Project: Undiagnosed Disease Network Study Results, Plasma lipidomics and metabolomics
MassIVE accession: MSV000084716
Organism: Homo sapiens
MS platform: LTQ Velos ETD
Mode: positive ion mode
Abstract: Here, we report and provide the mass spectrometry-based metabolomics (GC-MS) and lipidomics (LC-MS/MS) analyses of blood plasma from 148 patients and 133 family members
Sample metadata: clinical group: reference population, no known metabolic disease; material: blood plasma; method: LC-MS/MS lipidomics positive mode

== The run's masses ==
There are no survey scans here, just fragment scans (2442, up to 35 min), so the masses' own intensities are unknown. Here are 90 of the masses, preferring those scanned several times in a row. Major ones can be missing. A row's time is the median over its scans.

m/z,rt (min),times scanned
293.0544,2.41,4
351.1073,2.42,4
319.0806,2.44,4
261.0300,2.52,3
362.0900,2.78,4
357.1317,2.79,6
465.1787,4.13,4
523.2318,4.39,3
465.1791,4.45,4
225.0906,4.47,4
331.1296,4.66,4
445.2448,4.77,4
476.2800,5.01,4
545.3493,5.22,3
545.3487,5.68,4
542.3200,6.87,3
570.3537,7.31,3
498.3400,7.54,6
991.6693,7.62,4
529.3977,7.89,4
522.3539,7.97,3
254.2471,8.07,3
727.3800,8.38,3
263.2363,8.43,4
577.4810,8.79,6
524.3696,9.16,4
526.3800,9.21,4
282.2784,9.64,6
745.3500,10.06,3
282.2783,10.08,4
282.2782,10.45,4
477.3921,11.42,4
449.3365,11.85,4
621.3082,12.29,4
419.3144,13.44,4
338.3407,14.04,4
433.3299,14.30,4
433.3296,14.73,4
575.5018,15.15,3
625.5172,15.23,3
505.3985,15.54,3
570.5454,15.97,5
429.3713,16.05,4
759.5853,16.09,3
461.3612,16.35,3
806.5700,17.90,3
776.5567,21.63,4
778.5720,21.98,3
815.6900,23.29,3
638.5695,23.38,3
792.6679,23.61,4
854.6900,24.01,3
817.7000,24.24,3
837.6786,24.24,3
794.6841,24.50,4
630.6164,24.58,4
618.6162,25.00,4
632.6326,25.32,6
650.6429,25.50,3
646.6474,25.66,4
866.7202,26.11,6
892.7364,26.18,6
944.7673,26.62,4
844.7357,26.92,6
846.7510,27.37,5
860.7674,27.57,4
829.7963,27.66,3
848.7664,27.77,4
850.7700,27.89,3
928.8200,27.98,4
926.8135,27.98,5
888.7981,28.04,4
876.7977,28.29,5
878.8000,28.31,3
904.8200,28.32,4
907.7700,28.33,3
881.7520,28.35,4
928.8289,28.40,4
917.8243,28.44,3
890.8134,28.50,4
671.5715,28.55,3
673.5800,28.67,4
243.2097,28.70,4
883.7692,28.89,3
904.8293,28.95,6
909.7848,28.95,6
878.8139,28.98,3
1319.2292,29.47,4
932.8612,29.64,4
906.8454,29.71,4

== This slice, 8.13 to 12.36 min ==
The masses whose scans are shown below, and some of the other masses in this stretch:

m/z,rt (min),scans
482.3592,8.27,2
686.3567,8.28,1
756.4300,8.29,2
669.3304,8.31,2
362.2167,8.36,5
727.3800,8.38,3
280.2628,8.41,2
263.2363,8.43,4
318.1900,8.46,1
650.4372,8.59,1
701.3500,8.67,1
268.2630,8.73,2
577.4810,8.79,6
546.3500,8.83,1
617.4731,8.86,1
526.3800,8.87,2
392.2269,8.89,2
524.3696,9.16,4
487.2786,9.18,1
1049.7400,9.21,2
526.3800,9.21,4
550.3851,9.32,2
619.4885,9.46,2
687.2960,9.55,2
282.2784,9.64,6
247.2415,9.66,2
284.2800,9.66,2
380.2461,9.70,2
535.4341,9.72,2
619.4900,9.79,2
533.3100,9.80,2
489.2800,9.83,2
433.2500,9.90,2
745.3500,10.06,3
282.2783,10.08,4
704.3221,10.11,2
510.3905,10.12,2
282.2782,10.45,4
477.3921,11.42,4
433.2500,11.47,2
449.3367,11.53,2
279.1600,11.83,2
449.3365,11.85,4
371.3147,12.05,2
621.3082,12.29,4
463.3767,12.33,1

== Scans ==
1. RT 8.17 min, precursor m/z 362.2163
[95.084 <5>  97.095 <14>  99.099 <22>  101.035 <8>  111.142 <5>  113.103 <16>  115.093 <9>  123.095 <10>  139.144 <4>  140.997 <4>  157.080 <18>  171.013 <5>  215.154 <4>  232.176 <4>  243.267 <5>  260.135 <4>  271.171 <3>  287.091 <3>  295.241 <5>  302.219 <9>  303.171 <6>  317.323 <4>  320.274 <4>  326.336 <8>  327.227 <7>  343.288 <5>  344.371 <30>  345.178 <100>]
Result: Composition C17H32NO7+; not identified further. A better scan would help confirm this.

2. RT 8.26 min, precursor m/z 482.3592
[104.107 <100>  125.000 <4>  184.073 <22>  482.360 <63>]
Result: Probably LPC O-16:0, C24H52NO6P, as [M+H]+. Confidence 0.84.
Assigned peaks: 482.360 C24H53NO6P+ precursor; 184.073 C5H15NO4P+; 125.000 C2H6O4P+; 104.107 C5H14NO+

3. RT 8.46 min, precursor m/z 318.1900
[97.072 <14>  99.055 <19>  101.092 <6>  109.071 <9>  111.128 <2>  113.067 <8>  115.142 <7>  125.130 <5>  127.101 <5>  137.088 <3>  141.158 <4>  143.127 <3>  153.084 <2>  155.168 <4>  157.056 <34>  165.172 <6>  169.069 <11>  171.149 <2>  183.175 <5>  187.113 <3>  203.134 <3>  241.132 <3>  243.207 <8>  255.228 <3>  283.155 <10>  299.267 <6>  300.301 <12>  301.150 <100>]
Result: Composition C15H28NO6+; not identified further. A better scan would help confirm this.

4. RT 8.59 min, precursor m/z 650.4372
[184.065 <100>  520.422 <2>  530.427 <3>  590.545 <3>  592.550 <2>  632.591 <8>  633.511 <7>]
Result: Best ion formula, uncertain: C33H65NO9P+. A better scan would help confirm this. Confidence 0.78.

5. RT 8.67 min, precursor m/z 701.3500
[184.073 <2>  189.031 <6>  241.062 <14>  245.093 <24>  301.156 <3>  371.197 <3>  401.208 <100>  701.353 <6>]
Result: Formula candidates: C36H54NaO12+, score 0.17. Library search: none.

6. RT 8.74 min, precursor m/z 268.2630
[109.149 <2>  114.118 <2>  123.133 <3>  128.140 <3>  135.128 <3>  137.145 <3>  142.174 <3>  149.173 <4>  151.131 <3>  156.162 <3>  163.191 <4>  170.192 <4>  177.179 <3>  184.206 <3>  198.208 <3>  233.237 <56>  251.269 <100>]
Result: Composition C17H34NO+; not identified further. A better scan would help confirm this. Some main peaks are unassigned, so the spectrum may be mixed.

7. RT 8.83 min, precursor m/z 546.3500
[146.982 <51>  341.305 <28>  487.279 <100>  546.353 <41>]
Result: Probably LPC 18:0, C26H54NO7P, as [M+Na]+. Confidence 0.74.
Assigned peaks: 546.353 C26H54NNaO7P+ precursor; 487.279 C23H45NaO7P+ (C3H9N lost); 341.305 C21H41O3+; 146.982 C2H5NaO4P+

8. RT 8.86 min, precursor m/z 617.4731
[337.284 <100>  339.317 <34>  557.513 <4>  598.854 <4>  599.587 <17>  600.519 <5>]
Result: Best ion formula, uncertain: C36H66NaO6+. A better scan would help confirm this.

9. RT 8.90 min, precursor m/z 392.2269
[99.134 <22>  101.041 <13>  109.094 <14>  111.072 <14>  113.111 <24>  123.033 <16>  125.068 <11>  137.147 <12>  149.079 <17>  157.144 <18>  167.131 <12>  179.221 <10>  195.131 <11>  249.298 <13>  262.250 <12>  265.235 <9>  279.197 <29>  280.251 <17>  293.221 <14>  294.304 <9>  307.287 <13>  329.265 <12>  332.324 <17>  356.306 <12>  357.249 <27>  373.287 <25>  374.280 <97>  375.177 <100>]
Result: Best ion formula, uncertain: C18H34NO8+. A better scan would help confirm this.

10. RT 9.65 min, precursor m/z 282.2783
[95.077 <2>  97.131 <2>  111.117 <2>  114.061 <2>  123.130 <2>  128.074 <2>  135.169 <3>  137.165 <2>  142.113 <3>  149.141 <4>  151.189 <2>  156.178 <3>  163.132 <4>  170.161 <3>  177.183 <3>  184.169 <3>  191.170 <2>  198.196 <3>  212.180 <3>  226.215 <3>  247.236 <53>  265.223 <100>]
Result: Best ion formula, uncertain: C18H36NO+. Some main peaks are unassigned, so the spectrum may be mixed.

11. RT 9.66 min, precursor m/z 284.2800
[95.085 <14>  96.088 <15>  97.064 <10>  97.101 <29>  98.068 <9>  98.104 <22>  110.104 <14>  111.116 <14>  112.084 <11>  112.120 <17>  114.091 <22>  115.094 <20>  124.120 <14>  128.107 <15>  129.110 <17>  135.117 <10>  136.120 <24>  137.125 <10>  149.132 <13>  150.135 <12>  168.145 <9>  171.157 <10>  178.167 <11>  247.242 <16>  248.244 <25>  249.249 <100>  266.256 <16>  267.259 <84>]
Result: No confident formula. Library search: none.

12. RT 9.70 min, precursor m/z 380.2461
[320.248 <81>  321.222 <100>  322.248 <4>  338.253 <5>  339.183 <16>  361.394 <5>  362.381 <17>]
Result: No confident formula. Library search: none.

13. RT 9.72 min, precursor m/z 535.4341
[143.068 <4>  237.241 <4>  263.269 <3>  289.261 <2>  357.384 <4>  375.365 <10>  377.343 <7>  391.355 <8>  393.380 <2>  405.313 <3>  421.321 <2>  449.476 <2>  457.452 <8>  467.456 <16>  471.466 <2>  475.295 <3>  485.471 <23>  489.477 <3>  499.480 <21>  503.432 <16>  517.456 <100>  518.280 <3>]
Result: Best ion formula, uncertain: C33H59O5+. A better scan would help confirm this. Some main peaks are unassigned, so the spectrum may be mixed.

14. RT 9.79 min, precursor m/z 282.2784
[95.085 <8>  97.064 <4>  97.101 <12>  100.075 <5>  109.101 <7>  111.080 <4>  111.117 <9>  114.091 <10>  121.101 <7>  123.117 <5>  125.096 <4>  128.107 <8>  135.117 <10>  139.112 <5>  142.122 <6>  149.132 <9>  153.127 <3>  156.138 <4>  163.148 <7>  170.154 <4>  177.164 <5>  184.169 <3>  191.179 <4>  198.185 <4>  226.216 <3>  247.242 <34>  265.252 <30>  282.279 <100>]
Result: A weak lead: FA 18:1 amide, C18H35NO, [M+H]+. Confidence 0.50.
Assigned peaks: 282.279 C18H36NO+ precursor; 265.252 C18H33O+ (NH3 lost); 247.242 C18H31+ (H2O + NH3 lost); 226.216 C14H28NO+ (C4H8 lost); 198.185 C12H24NO+ (C6H12 lost); 184.169 C11H22NO+ (C7H14 lost); 170.154 C10H20NO+ (C8H16 lost); 156.138 C9H18NO+ (C9H18 lost); 153.127 C10H17O+ (C8H19N lost); 149.132 C11H17+; 142.122 C8H16NO+ (C10H20 lost); 139.112 C9H15O+ (C9H21N lost); 135.117 C10H15+; 128.107 C7H14NO+ (C11H22 lost); 125.096 C8H13O+ (C10H23N lost); 123.117 C9H15+ (C9H21NO lost); 121.101 C9H13+; 114.091 C6H12NO+ (C12H24 lost); 111.117 C8H15+ (C10H21NO lost); 111.080 C7H11O+ (C11H25N lost); 109.101 C8H13+ (C10H23NO lost); 100.075 C5H10NO+ (C13H26 lost); 97.101 C7H13+ (C11H23NO lost); 97.064 C6H9O+ (C12H27N lost); 95.085 C7H11+ (C11H25NO lost)

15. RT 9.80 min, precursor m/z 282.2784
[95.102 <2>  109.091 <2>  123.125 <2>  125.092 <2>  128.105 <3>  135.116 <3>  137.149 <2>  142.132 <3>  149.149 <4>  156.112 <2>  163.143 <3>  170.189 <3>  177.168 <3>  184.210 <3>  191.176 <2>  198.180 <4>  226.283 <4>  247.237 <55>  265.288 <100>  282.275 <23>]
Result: Composition C18H36NO+; not identified further. A better scan would help confirm this. Some main peaks are unassigned, so the spectrum may be mixed.

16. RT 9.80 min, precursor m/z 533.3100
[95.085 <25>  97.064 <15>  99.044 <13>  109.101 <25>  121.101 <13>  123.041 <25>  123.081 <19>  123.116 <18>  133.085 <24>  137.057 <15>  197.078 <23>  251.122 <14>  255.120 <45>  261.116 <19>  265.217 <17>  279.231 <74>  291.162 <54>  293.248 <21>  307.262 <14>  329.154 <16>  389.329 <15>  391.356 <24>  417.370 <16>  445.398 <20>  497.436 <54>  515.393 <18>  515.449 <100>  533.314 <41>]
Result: Best ion formula, uncertain: C30H45O8+. A better scan would help confirm this.

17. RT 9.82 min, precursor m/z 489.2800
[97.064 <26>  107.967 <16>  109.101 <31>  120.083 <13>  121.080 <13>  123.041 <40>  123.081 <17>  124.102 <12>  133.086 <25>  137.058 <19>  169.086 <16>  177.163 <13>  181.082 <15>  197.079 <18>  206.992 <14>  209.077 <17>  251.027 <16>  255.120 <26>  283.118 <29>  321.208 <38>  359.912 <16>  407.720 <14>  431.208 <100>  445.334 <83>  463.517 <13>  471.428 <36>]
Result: By mass alone: 133.086 C6H13O3+, 109.101 C8H13+. No confident formula. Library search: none.

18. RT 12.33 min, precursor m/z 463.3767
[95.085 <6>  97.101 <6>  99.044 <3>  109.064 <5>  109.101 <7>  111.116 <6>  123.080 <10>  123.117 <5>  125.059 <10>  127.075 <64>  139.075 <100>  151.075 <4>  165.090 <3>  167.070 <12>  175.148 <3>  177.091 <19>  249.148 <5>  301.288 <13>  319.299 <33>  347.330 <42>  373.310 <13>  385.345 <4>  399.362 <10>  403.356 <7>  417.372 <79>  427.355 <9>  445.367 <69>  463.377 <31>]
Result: Composition C29H51O4+; not identified further. Confidence 0.99.
Assigned peaks: 463.377 C29H51O4+ precursor; 445.367 C29H49O3+ (H2O lost); 427.355 C29H47O2+ (2 H2O lost); 417.372 C28H49O2+ (CH2O2 lost); 403.356 C27H47O2+ (C2H4O2 lost); 399.362 C28H47O+ (CH2O2 + H2O lost); 373.310 C25H41O2+ (C4H10O2 lost); 347.330 C24H43O+ (C5H8O3 lost); 319.299 C22H39O+ (C7H12O3 lost); 301.288 C22H37+ (C7H14O4 lost); 249.148 C15H21O3+; 177.091 C11H13O2+; 167.070 C9H11O3+; 151.075 C9H11O2+; 139.075 C8H11O2+; 127.075 C7H11O2+; 125.059 C7H9O2+; 123.117 C9H15+; 123.080 C8H11O+; 111.116 C8H15+; 109.101 C8H13+; 109.064 C7H9O+; 97.101 C7H13+; 95.085 C7H11+

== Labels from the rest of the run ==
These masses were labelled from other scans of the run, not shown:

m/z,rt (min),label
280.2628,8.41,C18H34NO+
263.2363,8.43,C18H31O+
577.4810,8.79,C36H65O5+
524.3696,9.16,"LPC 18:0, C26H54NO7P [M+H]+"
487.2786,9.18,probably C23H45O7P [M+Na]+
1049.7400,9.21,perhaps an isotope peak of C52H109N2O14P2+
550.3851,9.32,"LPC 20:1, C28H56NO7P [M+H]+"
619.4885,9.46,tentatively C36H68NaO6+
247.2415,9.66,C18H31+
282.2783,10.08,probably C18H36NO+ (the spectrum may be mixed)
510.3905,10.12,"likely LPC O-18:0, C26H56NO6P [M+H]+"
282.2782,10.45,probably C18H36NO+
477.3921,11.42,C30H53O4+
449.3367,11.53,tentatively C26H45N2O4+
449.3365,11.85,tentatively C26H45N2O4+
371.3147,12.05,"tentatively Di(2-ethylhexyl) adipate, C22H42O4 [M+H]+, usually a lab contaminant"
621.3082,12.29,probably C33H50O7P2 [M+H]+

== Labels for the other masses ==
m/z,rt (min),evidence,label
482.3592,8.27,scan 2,"likely LPC O-16:0, C24H52NO6P [M+H]+"
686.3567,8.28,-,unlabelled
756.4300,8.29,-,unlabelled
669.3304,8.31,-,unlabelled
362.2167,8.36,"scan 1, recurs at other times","probably C17H32NO7+ (perhaps background, or a peak's tail)"
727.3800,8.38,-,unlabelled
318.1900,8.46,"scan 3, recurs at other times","probably C15H28NO6+ (perhaps background, or a peak's tail)"
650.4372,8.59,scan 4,tentatively C33H65NO9P+
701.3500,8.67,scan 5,unlabelled
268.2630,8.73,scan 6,probably C17H34NO+ (the spectrum may be mixed)
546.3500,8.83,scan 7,"likely LPC 18:0, C26H54NO7P [M+Na]+"
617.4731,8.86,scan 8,tentatively C36H66NaO6+
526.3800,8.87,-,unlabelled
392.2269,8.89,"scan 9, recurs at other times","tentatively C18H34NO8+ (perhaps background, or a peak's tail)"
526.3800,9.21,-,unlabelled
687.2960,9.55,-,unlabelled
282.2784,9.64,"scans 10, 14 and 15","tentatively FA 18:1 amide, C18H35NO [M+H]+, usually a lab contaminant"
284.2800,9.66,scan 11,unlabelled
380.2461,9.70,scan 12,unlabelled
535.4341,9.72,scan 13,tentatively C33H59O5+ (the spectrum may be mixed)
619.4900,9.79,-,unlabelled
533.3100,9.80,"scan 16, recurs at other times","tentatively C30H45O8+ (perhaps background, or a peak's tail)"
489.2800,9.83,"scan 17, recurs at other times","unlabelled (perhaps background, or a peak's tail)"
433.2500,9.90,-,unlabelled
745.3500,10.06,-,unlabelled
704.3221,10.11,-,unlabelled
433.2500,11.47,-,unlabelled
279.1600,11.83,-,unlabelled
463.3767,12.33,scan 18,C29H51O4+